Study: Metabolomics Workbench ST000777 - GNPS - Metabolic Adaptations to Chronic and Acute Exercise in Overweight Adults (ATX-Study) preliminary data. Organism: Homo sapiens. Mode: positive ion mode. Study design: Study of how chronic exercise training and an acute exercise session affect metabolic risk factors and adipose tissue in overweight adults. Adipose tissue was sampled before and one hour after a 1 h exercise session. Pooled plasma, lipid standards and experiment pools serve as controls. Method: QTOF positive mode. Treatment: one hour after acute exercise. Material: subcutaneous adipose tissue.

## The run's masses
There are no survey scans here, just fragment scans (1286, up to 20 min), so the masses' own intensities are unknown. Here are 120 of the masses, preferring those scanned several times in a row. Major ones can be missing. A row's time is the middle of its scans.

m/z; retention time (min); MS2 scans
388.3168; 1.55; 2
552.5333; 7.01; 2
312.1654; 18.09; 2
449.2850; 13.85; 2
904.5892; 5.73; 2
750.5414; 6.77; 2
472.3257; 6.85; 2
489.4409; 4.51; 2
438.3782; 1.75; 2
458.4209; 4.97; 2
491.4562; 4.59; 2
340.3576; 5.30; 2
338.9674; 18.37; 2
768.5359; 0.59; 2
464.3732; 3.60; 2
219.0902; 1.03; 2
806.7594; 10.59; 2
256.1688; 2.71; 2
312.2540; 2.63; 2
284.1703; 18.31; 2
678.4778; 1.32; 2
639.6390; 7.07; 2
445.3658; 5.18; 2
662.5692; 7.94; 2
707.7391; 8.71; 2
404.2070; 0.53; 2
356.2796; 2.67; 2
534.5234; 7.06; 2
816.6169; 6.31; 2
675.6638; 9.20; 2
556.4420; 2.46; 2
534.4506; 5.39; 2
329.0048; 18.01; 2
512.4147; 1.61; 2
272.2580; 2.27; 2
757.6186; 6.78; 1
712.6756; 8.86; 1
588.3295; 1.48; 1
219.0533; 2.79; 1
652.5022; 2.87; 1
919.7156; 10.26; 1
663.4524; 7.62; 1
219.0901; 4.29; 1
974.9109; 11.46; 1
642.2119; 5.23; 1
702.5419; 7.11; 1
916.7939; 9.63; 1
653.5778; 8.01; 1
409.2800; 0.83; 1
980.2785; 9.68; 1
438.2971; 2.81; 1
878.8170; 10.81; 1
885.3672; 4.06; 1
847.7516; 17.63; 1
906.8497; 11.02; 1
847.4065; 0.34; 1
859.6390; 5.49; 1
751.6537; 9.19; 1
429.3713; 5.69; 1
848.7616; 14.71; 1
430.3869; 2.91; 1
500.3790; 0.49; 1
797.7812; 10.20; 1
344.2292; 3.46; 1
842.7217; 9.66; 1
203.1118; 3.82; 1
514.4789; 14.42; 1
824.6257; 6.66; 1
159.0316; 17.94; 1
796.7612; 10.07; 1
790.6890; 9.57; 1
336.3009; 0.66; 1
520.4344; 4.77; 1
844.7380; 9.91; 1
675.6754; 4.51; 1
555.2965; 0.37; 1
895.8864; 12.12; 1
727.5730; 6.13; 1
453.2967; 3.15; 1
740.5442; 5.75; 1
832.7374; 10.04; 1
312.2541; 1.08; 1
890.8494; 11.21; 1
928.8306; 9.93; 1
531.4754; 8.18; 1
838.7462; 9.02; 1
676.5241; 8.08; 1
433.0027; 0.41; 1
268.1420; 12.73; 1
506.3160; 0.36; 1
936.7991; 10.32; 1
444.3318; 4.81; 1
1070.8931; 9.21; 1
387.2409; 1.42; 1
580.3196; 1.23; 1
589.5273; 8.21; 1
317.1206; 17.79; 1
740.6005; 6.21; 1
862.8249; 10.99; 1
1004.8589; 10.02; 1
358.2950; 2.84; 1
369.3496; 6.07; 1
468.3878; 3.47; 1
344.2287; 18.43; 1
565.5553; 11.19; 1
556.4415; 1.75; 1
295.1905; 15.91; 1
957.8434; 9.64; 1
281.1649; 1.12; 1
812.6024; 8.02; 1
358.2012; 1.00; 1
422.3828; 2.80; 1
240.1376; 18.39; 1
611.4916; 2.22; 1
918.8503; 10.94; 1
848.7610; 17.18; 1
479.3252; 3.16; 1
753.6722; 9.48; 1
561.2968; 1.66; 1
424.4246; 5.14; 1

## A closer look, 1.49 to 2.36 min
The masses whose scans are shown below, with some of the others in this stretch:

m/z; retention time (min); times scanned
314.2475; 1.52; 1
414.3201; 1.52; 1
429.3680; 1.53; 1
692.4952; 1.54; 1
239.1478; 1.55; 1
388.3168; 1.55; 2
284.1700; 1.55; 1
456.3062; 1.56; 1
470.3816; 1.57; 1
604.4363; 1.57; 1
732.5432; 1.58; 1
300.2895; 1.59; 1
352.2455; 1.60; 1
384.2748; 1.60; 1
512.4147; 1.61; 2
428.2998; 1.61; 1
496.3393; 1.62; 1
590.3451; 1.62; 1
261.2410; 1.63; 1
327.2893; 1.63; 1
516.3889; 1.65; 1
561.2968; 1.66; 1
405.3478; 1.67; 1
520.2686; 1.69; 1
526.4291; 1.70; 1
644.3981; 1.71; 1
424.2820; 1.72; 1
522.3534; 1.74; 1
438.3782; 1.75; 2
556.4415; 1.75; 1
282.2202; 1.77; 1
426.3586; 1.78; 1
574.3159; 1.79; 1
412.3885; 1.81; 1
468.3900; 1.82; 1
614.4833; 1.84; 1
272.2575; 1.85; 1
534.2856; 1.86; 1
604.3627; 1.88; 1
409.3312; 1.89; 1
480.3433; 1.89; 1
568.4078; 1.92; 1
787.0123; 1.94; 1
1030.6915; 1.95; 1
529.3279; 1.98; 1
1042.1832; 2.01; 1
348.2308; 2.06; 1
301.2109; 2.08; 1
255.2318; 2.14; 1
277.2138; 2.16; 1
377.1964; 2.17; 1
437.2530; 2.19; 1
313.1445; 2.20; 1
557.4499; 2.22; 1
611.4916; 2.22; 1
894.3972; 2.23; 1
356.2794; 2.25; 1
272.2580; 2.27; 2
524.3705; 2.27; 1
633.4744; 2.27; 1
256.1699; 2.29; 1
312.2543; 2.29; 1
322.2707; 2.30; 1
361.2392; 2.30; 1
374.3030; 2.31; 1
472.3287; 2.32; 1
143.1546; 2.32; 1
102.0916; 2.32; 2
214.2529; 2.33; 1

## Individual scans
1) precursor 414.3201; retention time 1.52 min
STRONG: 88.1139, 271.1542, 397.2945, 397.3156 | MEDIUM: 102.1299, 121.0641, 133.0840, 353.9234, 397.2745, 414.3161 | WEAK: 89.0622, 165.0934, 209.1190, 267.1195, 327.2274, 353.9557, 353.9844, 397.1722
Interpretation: Ion formula probably C23H44NO5+. The call may need more than this one scan.

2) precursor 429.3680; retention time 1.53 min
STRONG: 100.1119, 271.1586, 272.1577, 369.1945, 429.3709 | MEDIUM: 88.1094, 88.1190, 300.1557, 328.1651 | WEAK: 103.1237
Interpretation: By mass alone: 103.1237 C5H15N2+, 100.1119 C6H14N+.

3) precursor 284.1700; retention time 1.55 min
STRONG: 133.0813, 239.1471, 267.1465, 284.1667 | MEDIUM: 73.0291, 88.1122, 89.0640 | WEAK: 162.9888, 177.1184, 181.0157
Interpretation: By mass alone: 88.1122 C5H14N+, 73.0291 C3H5O2+.

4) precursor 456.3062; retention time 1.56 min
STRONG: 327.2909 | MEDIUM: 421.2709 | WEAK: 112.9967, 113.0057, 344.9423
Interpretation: Precursor loses H2O + NH3 to 421.2709. Ranked ion formulas (unconfirmed): C23H42N3O6+ 0.14.

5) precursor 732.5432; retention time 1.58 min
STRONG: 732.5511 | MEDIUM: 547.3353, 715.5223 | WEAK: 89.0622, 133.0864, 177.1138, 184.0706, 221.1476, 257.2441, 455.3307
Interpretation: C36H78NO13+; most likely C36H74O13 as [M+NH4]+. No structure assigned. Estimated probability 0.84. Likely class: Organooxygen compounds.
Possible structures for C36H74O13 [M+NH4]+ (probability):
  18% CCCCCCCCCCCCOCCOCCOCCOCCOCCOCCOCCOCCOCCOCCOCCOCCO
  4% CCCCCCCCCCC(C)OCCOCCOCCOCCOCCOCCOCCOCCOCCOCCOCCOCCO (in silico)
  78% other
Fragment ions:
  732.5511 = C36H78NO13+ precursor
  715.5223 = C36H75O13+
  547.3353 = C24H51O13+
  177.1138 = C11H15NO+•
  133.0864 = C6H13O3+

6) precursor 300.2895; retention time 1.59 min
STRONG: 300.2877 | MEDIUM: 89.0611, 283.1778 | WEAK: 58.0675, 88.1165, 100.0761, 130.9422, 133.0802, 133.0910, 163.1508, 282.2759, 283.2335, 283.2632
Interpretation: Ion formula probably C18H38NO2+.

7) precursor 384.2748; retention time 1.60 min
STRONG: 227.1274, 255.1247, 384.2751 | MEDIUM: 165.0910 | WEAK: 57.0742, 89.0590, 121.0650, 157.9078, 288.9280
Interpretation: Ranked ion formulas (unconfirmed): C21H38NO5+ 0.69. If C21H38NO5+: assigned product ions: 255.1247 C13H19O5+, 227.1274 C12H19O4+, 165.0910 C10H13O2+.

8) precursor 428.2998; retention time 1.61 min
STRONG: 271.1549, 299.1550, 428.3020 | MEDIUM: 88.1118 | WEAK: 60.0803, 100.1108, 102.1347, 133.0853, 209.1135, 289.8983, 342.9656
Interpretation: Ion formula probably C23H42NO6+. This scan alone may not settle the call. Estimated probability 0.69.
Fragment ions:
  428.3020 = C23H42NO6+ precursor
  271.1549 = C14H23O5+
  88.1118 = C5H14N+
  60.0803 = C3H10N+

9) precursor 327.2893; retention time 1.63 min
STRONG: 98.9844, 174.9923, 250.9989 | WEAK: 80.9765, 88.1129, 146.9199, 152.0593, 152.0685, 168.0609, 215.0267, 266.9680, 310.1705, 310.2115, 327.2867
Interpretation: Ion formula probably C20H39O3+. The call may need more than this one scan. Some main peaks are unassigned, so the spectrum may be mixed.

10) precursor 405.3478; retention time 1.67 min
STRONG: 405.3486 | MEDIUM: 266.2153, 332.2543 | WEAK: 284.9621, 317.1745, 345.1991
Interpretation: Ion formula C25H45N2O2+; adduct and structure open. This scan alone may not settle the call.

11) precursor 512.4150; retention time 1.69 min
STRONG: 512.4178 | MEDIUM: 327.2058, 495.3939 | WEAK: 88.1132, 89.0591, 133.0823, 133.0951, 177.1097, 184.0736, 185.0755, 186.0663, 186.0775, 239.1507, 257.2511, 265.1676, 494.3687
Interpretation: Ion formula C26H58NO8+; adduct and structure open. This scan alone may not settle the call.

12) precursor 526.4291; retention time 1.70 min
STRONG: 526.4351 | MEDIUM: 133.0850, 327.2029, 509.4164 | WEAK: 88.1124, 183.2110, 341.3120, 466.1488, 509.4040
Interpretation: Ion formula probably C27H60NO8+. This scan alone may not settle the call. Estimated probability 0.70.
Fragment ions:
  526.4351 = C27H60NO8+ precursor
  509.4040 = C27H57O8+
  327.2029 = C14H31O8+
  183.2110 = C13H27+

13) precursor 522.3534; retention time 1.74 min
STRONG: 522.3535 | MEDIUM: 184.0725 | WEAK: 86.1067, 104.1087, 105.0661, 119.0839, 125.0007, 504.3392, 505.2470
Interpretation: Ion formula probably C26H53NO7P+. This scan alone may not settle the call. Estimated probability 0.77.
Fragment ions:
  522.3535 = C26H53NO7P+ precursor
  184.0725 = C5H15NO4P+

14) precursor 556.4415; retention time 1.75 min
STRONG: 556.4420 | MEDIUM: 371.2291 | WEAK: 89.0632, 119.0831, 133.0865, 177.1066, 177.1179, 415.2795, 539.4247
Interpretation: Tentatively Octaethylene glycol monododecyl ether, CCCCCCCCCCCCOCCOCCOCCOCCOCCOCCOCCOCCO or a related isomer (C28H58O9, [M+NH4]+). This scan alone may not settle the call. Estimated probability 0.54.
Fragment ions:
  556.4420 = C28H62NO9+ precursor
  371.2291 = C16H35O9+
  133.0865 = C6H13O3+

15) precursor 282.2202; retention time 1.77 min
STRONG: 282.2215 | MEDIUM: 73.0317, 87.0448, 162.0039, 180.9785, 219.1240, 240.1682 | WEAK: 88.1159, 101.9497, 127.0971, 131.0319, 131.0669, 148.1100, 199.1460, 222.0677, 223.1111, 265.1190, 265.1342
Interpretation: By mass alone: 87.0448 C4H7O2+.

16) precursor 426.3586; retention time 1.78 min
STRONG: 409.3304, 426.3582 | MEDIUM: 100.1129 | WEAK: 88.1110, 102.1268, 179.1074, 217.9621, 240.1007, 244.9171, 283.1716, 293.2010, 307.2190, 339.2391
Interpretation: By mass alone: 100.1129 C6H14N+. Ranked ion formulas (unconfirmed): C25H48NO4+ 0.82.

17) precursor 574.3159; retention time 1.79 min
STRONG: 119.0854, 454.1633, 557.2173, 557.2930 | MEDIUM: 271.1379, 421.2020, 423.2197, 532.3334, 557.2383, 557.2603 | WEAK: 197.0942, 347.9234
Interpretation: Precursor loses NH3 to 557.2930. By mass alone: 119.0854 C9H11+.

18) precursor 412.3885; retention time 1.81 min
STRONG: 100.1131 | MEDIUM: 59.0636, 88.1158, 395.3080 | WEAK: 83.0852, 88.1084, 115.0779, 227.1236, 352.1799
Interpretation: By mass alone: 100.1131 C6H14N+. Ranked ion formulas (unconfirmed): C24H50N3O2+ 0.10.

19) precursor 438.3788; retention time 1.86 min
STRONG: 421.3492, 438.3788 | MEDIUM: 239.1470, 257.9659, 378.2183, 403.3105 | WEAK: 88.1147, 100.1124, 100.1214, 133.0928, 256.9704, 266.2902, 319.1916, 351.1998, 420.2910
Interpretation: Ion formula probably C23H52NO6+. This scan alone may not settle the call.

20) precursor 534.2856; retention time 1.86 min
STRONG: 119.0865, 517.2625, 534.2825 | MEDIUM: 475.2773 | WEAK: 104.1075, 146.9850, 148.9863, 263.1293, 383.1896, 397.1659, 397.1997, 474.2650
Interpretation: Precursor loses NH3 to 517.2625. By mass alone: 119.0865 C9H11+.

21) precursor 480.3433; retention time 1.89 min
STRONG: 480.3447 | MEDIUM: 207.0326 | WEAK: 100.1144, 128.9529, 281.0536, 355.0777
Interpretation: Ion formula probably C24H51NO6P+. This ion alone may not settle the call.

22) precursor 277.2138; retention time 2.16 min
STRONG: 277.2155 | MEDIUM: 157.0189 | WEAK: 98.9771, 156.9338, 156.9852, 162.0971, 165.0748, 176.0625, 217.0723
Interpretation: Ion formula C16H30NaO2+; adduct and structure open. This ion alone may not settle the call.

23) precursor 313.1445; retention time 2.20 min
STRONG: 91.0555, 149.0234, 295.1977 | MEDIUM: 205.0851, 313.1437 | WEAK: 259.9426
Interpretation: Benzyl butyl phthalate, CCCCOC(=O)c1ccccc1C(=O)OCc1ccccc1 or a close isomer (C19H20O4, [M+H]+).

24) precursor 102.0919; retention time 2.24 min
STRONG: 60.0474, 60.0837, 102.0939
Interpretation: Ion formula probably C5H12NO+.

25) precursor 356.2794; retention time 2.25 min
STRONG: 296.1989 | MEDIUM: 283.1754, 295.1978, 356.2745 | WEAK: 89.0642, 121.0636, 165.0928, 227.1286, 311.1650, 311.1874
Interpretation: [M+NH4]+ of C20H34O4; best candidate, uncertain: CC(C)(C)CC(C)(C)c1ccc(OCCOCCOCCO)cc1. This scan alone may not settle the call. Estimated probability 0.63.
Possible structures for C20H34O4 [M+NH4]+ (probability):
  63% CC(C)(C)CC(C)(C)c1ccc(OCCOCCOCCO)cc1
  37% other
Fragment ions:
  296.1989 = C17H28O4+•
  227.1286 = C12H19O4+

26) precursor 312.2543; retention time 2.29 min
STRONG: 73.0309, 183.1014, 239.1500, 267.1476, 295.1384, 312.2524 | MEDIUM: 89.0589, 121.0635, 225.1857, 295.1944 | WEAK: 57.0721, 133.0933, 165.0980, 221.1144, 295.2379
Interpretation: Tentatively NP-40, CC(C)(C)CC(C)(C)c1ccc(OCCOCCO)cc1 or a related isomer (C18H30O3, [M+NH4]+).

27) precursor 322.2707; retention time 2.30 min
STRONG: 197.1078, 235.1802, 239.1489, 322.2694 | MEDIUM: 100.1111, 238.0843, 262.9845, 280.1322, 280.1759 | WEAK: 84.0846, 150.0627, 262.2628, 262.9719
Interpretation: Ion formula probably C18H37NNaO2+. This ion alone may not settle the call.

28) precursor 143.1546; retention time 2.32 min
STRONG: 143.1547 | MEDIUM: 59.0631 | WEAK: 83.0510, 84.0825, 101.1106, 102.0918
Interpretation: Ion formula probably C8H19N2+. This scan alone may not settle the call.

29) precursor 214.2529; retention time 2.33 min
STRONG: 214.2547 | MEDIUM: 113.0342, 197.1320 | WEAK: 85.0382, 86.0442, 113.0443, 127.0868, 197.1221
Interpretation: Ion formula probably C14H32N+. The call may need more than this one scan.

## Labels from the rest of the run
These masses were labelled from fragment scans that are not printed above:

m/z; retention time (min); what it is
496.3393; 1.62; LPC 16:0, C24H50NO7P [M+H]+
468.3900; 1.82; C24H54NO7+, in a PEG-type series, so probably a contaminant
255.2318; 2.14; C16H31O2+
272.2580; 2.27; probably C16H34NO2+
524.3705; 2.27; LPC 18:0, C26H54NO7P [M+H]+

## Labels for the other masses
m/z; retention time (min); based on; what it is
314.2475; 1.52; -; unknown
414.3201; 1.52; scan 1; tentatively C23H44NO5+
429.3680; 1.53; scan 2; unknown
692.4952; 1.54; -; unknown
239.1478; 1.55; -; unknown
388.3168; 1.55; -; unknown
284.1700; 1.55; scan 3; unknown
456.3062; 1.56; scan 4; unknown
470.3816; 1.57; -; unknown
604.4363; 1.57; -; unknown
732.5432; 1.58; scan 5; probably C36H74O13 [M+NH4]+
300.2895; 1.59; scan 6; tentatively C18H38NO2+
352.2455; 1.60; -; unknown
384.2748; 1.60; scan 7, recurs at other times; unknown (perhaps background, or a peak's tail)
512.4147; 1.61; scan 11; probably C26H58NO8+, in a PEG-type series, so probably a contaminant
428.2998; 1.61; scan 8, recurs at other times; tentatively C23H42NO6+ (perhaps background, or a peak's tail)
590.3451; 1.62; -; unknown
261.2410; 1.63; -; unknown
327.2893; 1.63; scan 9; tentatively C20H39O3+ (the spectrum may be mixed)
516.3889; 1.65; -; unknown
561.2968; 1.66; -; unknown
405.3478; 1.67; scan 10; probably C25H45N2O2+
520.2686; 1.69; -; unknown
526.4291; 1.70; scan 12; tentatively C27H60NO8+
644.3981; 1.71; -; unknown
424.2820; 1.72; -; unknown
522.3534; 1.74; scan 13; tentatively C26H53NO7P+
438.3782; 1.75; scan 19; tentatively C23H52NO6+
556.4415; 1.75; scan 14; tentatively Octaethylene glycol monododecyl ether or an isomer, C28H58O9 [M+NH4]+, usually a lab contaminant
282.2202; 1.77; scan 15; unknown
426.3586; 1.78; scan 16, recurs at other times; unknown (perhaps background, or a peak's tail)
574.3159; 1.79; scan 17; unknown
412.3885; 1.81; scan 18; unknown
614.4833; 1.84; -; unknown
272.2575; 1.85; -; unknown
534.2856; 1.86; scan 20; unknown
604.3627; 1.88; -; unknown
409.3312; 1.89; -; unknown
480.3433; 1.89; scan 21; tentatively C24H51NO6P+
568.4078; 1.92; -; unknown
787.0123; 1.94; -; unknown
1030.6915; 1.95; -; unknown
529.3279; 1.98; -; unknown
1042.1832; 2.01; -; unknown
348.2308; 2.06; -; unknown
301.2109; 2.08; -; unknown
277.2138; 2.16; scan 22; probably C16H30NaO2+
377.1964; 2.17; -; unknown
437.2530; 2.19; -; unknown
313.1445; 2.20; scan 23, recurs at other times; likely Benzyl butyl phthalate or an isomer, C19H20O4 [M+H]+, usually a lab contaminant (perhaps background, or a peak's tail)
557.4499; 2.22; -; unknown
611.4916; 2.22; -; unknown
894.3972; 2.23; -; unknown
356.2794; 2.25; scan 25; tentatively CC(C)(C)CC(C)(C)c1ccc(OCCOCCOCCO)cc1, C20H34O4 [M+NH4]+, usually a lab contaminant
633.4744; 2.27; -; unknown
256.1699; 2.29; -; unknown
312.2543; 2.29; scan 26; tentatively NP-40 or an isomer, C18H30O3 [M+NH4]+, usually a lab contaminant
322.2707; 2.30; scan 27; tentatively C18H37NNaO2+
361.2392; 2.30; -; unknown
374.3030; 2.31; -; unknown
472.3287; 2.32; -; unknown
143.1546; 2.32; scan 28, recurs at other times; tentatively C8H19N2+ (perhaps background, or a peak's tail)
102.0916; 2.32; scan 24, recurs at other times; tentatively C5H12NO+ (perhaps background, or a peak's tail)
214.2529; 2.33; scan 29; tentatively C14H32N+